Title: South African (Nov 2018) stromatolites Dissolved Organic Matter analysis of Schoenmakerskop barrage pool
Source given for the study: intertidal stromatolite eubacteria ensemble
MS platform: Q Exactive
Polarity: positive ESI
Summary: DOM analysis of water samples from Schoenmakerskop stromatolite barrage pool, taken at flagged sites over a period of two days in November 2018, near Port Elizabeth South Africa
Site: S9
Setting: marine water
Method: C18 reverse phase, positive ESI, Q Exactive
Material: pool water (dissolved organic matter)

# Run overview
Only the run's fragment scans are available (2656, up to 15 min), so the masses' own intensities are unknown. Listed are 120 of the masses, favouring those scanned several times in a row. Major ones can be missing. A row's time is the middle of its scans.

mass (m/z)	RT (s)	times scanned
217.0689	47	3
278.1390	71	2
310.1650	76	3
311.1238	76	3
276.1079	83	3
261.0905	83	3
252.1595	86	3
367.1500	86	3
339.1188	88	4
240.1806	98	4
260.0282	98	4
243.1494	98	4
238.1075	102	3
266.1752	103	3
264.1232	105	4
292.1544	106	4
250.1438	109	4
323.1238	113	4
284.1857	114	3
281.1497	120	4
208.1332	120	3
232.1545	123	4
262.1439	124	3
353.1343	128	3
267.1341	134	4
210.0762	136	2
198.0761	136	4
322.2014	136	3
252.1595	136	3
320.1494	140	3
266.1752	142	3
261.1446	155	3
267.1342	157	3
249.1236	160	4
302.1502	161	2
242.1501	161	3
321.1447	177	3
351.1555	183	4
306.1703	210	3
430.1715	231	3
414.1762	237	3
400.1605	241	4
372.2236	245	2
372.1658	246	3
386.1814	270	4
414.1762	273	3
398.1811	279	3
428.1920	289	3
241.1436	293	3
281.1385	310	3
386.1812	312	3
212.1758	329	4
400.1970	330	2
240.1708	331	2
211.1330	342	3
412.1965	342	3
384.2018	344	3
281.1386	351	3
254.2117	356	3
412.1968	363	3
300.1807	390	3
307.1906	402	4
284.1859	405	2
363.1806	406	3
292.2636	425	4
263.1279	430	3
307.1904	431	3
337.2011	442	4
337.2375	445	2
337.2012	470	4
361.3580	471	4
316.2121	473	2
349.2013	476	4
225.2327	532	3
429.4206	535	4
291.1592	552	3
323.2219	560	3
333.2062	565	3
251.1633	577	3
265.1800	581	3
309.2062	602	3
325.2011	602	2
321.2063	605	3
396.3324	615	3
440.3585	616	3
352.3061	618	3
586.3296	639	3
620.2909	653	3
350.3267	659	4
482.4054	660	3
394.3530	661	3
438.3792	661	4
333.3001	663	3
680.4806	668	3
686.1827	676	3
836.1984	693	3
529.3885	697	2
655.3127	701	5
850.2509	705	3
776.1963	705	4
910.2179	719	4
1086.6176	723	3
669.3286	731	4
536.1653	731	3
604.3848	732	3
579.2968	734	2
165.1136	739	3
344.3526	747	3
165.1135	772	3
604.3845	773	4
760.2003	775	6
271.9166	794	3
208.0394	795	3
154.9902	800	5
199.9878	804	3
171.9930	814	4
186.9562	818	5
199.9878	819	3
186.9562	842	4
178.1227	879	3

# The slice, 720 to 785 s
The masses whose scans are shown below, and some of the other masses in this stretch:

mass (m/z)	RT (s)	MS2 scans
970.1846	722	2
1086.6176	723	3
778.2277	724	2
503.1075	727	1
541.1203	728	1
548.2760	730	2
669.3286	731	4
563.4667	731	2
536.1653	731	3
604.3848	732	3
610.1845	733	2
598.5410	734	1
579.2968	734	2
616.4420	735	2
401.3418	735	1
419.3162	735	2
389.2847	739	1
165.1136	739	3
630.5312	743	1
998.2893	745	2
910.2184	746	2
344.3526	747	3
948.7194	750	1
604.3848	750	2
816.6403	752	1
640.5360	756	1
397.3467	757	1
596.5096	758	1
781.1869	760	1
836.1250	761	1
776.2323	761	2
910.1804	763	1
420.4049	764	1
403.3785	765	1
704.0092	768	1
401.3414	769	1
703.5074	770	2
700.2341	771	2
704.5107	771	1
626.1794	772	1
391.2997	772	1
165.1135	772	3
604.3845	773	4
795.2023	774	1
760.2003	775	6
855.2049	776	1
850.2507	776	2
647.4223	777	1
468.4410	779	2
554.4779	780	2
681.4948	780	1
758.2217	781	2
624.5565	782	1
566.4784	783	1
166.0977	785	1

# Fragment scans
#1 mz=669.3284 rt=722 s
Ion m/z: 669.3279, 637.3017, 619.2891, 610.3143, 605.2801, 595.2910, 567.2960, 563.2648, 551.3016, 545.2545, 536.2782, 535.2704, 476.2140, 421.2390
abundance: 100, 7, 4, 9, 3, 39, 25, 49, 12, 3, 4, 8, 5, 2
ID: Likely formula C38H44N4O7 ([M+H]+, ion C38H45N4O7+).
Peak assignments: m/z 669.3279 precursor | m/z 637.3017 C37H41N4O6+ loss of CH4O | m/z 595.2910 C35H39N4O5+ loss of C3H6O2 | m/z 567.2960 C34H39N4O4+ loss of C4H6O3 | m/z 563.2648 C34H35N4O4+ loss of C4H10O3 | m/z 545.2545 C33H37O7+ loss of C5H8N4 | m/z 421.2390 C28H29N4+
Candidates for C38H44N4O7 [M+H]+, with the chance of each: 0.23 CCc1c(C)c2[nH]c1=Cc1[nH]c3c(c1C)C(=O)C(C)(C(=O)OC)C3=C1NC(=Cc3[nH]c(c(CC(=O)OC)c3C)C=2)C(C)C1CCC(=O)OC | 0.77 other

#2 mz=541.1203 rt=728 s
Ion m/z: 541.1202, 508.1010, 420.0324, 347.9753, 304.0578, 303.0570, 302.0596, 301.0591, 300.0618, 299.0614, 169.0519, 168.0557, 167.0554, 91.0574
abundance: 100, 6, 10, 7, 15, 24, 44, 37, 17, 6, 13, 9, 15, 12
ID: Fragments with one fitting formula: 168.0557 C10H6N3+.

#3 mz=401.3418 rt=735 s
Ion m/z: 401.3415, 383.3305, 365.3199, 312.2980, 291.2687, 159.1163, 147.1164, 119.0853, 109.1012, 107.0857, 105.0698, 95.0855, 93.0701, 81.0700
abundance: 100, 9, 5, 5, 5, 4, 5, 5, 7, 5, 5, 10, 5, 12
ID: Likely formula C27H44O2 ([M+H]+, ion C27H45O2+). Likely class: Steroids and steroid derivatives.
Peak assignments: m/z 401.3415 precursor | m/z 383.3305 C27H43O+ loss of H2O | m/z 365.3199 C27H41+ loss of 2 H2O | m/z 291.2687 C20H35O+ loss of C7H10O | m/z 159.1163 C12H15+ | m/z 147.1164 C11H15+ | m/z 119.0853 C9H11+ | m/z 109.1012 C8H13+ | m/z 107.0857 C8H11+ | m/z 105.0698 C8H9+ | m/z 95.0855 C7H11+ | m/z 93.0701 C7H9+ | m/z 81.0700 C6H9+
Candidates for C27H44O2 [M+H]+, with the chance of each: 0.11 5alpha-Cholestane-3,6-dione, CC(C)CCCC(C)C1CCC2C3CC(=O)C4CC(=O)CCC4(C)C3CCC12C | 0.06 CC(C)CCCC(C)C1C=CC2C3CCC4C(=O)C(O)CCC4(C)C3CCC12C | 0.06 alfacalcidol, C=C1C(=CC=C2CCCC3(C)C2CCC3C(C)CCCC(C)C)CC(O)CC1O | 0.03 7-Oxocholesterol, CC(C)CCCC(C)C1CCC2C3C(=O)C=C4CC(O)CCC4(C)C3CCC12C | 0.74 other

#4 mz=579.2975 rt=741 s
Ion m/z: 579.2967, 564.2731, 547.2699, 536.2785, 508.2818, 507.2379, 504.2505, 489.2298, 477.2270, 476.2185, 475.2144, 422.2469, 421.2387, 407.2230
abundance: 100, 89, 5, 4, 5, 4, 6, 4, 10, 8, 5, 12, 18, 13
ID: Likely formula C35H38N4O4 ([M+H]+, ion C35H39N4O4+).
Peak assignments: m/z 579.2967 precursor | m/z 564.2731 C34H36N4O4+• | m/z 547.2699 C34H35N4O3+ loss of CH4O | m/z 507.2379 C31H31N4O3+ loss of C4H8O | m/z 477.2270 C30H29N4O2+ loss of C5H10O2 | m/z 422.2469 C30H32NO+ loss of C5H7N3O3
Candidates for C35H38N4O4 [M+H]+, with the chance of each: 0.13 CCC1=C(C)C2=NC1=CC1=C(C)C3=C(O)CC(=C4NC(=C(C)C5=NC(=C2)C(C(C)=O)=C5C)C(C)C4CCC(=O)OC)C3=N1 | 0.06 CCC(O)=C1C2=NC(=C1C)C=C1NC(=C3CC(=O)C4=C(C)C(=CC5=NC(=C2)C(C)=C5CC)N=C34)C(CCC(=O)OC)C1C | 0.81 other

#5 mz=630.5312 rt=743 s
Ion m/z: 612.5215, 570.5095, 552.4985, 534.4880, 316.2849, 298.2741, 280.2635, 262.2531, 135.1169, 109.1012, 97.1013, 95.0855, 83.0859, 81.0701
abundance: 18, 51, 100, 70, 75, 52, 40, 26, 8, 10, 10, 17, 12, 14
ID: Likely formula C36H71NO7 ([M+H]+, ion C36H72NO7+).
Peak assignments: m/z 612.5215 C36H70NO6+ loss of H2O | m/z 570.5095 C34H68NO5+ loss of C2H4O2 | m/z 552.4985 C34H66NO4+ loss of C2H6O3 | m/z 534.4880 C34H64NO3+ | m/z 316.2849 C18H38NO3+ | m/z 298.2741 C18H36NO2+ | m/z 280.2635 C18H34NO+ | m/z 262.2531 C18H32N+ | m/z 135.1169 C10H15+ | m/z 109.1012 C8H13+ | m/z 97.1013 C7H13+ | m/z 95.0855 C7H11+ | m/z 83.0859 C6H11+ | m/z 81.0701 C6H9+

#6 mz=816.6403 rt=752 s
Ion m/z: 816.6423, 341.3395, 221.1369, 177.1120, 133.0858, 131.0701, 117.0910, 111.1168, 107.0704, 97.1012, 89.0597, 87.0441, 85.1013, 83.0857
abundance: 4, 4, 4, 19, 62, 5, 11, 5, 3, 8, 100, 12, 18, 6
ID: Likely formula C42H86O13 ([M+NH4]+, ion C42H90NO13+). Likely class: Organooxygen compounds.
Peak assignments: m/z 816.6423 precursor | m/z 177.1120 C8H17O4+ | m/z 133.0858 C6H13O3+ | m/z 131.0701 C6H11O3+ | m/z 117.0910 C6H13O2+ | m/z 111.1168 C8H15+ | m/z 97.1012 C7H13+ | m/z 89.0597 C4H9O2+ | m/z 87.0441 C4H7O2+ | m/z 85.1013 C6H13+ | m/z 83.0857 C6H11+

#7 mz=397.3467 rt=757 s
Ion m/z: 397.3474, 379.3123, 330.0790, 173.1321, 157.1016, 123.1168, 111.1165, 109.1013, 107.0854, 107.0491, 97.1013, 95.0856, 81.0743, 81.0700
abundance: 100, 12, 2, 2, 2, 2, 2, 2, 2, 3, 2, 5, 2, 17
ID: Ion formula probably C28H45O+.
Peak assignments: m/z 397.3474 precursor | m/z 173.1321 C13H17+ | m/z 157.1016 C12H13+ | m/z 123.1168 C9H15+ | m/z 111.1165 C8H15+ | m/z 109.1013 C8H13+ | m/z 107.0854 C8H11+ | m/z 107.0491 C7H7O+ | m/z 97.1013 C7H13+ | m/z 95.0856 C7H11+ | m/z 81.0700 C6H9+
Candidates for C28H44O [M+H]+, with the chance of each: 0.17 CC(C)C(C)C=CC(C)C1CCC2C3CC(=O)C45CC4CCC5(C)C3CCC12C | 0.09 CC(C)C(C)C=CC(C)C1CCC2C3CC(=O)C4CC=CCC4(C)C3CCC12C | 0.05 CC(C)C(C)C=CC(C)C1CCC2C1(C)CCC1C3(C)CCC(O)CC34C=CC214 | 0.69 other

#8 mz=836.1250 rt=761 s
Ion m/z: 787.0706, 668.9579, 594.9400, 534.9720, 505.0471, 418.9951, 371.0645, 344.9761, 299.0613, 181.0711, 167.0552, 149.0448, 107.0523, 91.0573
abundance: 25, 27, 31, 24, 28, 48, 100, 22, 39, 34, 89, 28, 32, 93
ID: Fragments with one fitting formula: 149.0448 C5H9O5+.

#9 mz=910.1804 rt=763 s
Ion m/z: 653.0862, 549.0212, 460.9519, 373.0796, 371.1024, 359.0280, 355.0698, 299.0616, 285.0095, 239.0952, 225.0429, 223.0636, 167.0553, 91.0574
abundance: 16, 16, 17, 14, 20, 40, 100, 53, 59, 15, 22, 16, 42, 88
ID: Likely siloxane background ion.

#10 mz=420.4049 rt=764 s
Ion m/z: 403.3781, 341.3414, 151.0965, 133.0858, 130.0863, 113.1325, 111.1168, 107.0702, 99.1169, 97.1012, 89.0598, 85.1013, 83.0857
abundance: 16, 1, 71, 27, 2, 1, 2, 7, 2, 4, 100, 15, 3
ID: [M+NH4]+ of C24H50O4; a weak lead is 2-[2-(2-octadecoxyethoxy)ethoxy]ethanol, CCCCCCCCCCCCCCCCCCOCCOCCOCCO or something close to it. Likely class: Organooxygen compounds.
Peak assignments: m/z 403.3781 C24H51O4+ loss of NH3 | m/z 151.0965 C6H15O4+ | m/z 107.0702 C4H11O3+ | m/z 85.1013 C6H13+

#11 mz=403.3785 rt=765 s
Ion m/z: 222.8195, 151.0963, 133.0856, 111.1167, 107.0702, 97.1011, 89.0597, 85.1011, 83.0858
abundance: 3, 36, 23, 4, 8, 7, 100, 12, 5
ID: Comes out with scan 10, and together they fit one molecule, C24H50O4, as [M+NH4]+ there and [M+H]+ here. The ion is then C24H51O4+.
Peak assignments: m/z 151.0963 C6H15O4+ | m/z 107.0702 C4H11O3+ | m/z 97.1011 C7H13+ | m/z 85.1011 C6H13+ | m/z 83.0858 C6H11+

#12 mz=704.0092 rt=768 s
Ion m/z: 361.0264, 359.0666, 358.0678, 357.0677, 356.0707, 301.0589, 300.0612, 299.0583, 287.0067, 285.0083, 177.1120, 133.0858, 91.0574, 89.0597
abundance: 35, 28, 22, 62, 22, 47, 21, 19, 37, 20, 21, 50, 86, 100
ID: Fragments with one fitting formula: 133.0858 C6H13O3+, 89.0597 C4H9O2+. Possible markers: 133.0858 (polyethylene glycol unit), 89.0597 (polyethylene glycol unit).

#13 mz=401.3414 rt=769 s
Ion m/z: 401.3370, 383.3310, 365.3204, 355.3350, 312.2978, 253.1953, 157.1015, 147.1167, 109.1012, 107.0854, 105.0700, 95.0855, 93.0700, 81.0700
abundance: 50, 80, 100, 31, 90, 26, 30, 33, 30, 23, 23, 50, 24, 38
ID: The ion is C27H45O2+.
Peak assignments: m/z 401.3370 precursor | m/z 383.3310 C27H43O+ loss of H2O | m/z 365.3204 C27H41+ loss of 2 H2O | m/z 355.3350 C26H43+ loss of CH2O2 | m/z 157.1015 C12H13+ | m/z 147.1167 C11H15+ | m/z 109.1012 C8H13+ | m/z 107.0854 C8H11+ | m/z 105.0700 C8H9+ | m/z 95.0855 C7H11+ | m/z 93.0700 C7H9+ | m/z 81.0700 C6H9+
Candidates for C27H44O2 [M+H]+, with the chance of each: 0.39 alfacalcidol, C=C1C(=CC=C2CCCC3(C)C2CCC3C(C)CCCC(C)C)CC(O)CC1O | 0.07 CC(C)CCCC(C)C1CCC2C3C(C=O)=C4CC(O)CCC4(C)C3CCC12C | 0.05 7-Dehydrocholesterol 5,6-oxide, CC(C)CCCC(C)C1CCC2C3=CC4OC45CC(O)CCC5(C)C3CCC21C | 0.05 Cholesta-5,7-diene-1,3-diol, CC(C)CCCC(C)C1CCC2C3=CC=C4CC(O)CC(O)C4(C)C3CCC21C | 0.44 other

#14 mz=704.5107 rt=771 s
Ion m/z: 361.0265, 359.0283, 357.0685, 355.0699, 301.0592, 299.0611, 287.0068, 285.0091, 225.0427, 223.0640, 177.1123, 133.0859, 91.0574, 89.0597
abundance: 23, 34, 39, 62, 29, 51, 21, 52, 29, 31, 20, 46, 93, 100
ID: Fragments with one fitting formula: 133.0859 C6H13O3+, 89.0597 C4H9O2+. Possible markers: 133.0859 (polyethylene glycol unit), 89.0597 (polyethylene glycol unit).

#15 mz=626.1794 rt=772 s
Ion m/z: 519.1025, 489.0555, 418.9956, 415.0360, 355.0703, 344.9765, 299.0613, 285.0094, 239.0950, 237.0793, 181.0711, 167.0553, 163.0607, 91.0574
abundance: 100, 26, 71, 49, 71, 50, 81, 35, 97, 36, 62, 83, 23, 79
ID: Likely siloxane background ion.

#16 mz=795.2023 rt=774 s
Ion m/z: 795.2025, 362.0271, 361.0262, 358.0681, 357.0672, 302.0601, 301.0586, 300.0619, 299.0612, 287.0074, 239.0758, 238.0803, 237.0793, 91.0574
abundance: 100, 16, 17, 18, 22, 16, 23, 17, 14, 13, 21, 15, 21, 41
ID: Unknown.

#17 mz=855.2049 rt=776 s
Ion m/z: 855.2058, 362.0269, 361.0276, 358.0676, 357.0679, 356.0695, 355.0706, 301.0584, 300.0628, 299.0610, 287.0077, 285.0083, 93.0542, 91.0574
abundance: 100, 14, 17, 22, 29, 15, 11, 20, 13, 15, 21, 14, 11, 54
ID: Fragments with one fitting formula: 93.0542 C3H9O3+.

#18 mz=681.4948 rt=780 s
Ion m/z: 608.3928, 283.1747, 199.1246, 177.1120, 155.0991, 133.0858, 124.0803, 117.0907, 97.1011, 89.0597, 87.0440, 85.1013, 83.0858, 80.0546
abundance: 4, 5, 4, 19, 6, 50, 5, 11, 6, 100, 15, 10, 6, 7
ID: Candidate ion formulas, none certain: C39H69O9+, score 0.68. The first would be C39H68O9 as [M+H]+. Assuming C39H69O9+: fragment formulas: 283.1747 C12H27O7+, 117.0907 C6H13O2+, 97.1011 C7H13+, 87.0440 C4H7O2+, 85.1013 C6H13+, 83.0858 C6H11+.

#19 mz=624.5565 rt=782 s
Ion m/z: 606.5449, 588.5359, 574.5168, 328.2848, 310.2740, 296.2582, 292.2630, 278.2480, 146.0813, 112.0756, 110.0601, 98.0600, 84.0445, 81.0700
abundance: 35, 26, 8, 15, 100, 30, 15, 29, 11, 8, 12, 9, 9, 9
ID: The ion is C38H74NO5+.
Peak assignments: m/z 606.5449 C38H72NO4+ loss of H2O | m/z 588.5359 C38H70NO3+ loss of 2 H2O | m/z 328.2848 C19H38NO3+ | m/z 310.2740 C19H36NO2+ | m/z 296.2582 C18H34NO2+ | m/z 292.2630 C19H34NO+ | m/z 278.2480 C18H32NO+ | m/z 146.0813 C6H12NO3+ | m/z 112.0756 C6H10NO+ | m/z 110.0601 C6H8NO+ | m/z 98.0600 C5H8NO+ | m/z 84.0445 C4H6NO+ | m/z 81.0700 C6H9+

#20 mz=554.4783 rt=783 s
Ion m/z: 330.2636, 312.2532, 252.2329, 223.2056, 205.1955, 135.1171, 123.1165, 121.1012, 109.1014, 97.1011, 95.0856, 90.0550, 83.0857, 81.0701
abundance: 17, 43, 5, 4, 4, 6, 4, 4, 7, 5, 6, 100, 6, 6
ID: The ion is C33H64NO5+.
Peak assignments: m/z 330.2636 C18H36NO4+ | m/z 312.2532 C18H34NO3+ | m/z 252.2329 C16H30NO+ | m/z 205.1955 C15H25+ | m/z 135.1171 C10H15+ | m/z 123.1165 C9H15+ | m/z 121.1012 C9H13+ | m/z 109.1014 C8H13+ | m/z 97.1011 C7H13+ | m/z 95.0856 C7H11+ | m/z 90.0550 C3H8NO2+ | m/z 83.0857 C6H11+ | m/z 81.0701 C6H9+

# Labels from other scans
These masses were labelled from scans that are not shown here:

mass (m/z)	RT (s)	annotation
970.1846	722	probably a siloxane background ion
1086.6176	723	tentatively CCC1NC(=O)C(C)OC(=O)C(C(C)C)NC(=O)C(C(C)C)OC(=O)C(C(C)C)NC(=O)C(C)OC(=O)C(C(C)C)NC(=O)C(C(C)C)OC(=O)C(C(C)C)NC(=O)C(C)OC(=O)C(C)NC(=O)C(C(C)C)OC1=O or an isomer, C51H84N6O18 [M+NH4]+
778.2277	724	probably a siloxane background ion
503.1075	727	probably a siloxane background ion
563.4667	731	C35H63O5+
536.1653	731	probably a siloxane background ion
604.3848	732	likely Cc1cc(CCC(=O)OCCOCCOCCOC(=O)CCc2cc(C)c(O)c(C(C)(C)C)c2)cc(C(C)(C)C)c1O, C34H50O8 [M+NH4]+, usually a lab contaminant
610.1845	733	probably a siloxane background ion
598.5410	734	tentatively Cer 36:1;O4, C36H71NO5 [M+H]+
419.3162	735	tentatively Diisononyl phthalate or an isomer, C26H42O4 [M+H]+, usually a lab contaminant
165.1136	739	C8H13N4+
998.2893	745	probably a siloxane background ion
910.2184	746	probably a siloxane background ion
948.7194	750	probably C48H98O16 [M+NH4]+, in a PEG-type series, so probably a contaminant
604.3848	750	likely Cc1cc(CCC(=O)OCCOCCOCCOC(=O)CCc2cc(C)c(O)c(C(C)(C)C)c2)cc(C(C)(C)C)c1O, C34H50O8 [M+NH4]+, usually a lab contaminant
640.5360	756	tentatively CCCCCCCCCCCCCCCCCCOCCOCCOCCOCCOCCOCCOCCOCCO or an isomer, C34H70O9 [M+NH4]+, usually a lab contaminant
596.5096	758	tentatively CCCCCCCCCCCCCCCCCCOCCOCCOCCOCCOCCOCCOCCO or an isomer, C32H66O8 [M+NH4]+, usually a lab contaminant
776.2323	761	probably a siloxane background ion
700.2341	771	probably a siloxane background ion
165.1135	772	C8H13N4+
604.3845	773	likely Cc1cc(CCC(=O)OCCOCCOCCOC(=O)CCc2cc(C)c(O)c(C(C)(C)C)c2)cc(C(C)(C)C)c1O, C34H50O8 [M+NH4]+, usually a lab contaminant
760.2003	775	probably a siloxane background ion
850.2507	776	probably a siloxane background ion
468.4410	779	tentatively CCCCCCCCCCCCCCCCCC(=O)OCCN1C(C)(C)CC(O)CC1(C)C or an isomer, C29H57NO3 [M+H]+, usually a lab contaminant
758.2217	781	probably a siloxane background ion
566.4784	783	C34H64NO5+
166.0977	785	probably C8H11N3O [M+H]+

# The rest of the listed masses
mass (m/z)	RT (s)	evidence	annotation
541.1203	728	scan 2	unknown
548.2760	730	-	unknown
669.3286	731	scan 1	probably C38H44N4O7 [M+H]+
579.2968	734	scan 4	probably C35H38N4O4 [M+H]+
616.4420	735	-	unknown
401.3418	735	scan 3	probably C27H44O2 [M+H]+
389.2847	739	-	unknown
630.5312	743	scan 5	probably C36H71NO7 [M+H]+
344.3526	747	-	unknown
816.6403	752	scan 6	probably C42H86O13 [M+NH4]+, in a PEG-type series, so probably a contaminant
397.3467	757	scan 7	tentatively C28H45O+
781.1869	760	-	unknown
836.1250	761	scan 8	unknown
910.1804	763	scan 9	probably a siloxane background ion
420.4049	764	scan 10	tentatively 2-[2-(2-octadecoxyethoxy)ethoxy]ethanol or an isomer, C24H50O4 [M+NH4]+, usually a lab contaminant
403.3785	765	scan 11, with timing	probably [M+H]+ of the molecule that gives 420.4049 (tentatively 2-[2-(2-octadecoxyethoxy)ethoxy]ethanol or an isomer), usually a lab contaminant
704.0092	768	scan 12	unknown
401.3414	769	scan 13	C27H45O2+
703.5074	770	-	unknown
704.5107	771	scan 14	unknown
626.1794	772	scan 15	probably a siloxane background ion
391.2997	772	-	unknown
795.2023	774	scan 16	unknown
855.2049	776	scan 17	unknown
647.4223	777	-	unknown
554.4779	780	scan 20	C33H64NO5+
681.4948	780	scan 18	unknown
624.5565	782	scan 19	C38H74NO5+

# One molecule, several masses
- At 764 s, 2 masses probably come from one molecule, tentatively 2-[2-(2-octadecoxyethoxy)ethoxy]ethanol or an isomer (C24H50O4), usually a lab contaminant: 420.4049 [M+NH4]+ and 403.3785 [M+H]+.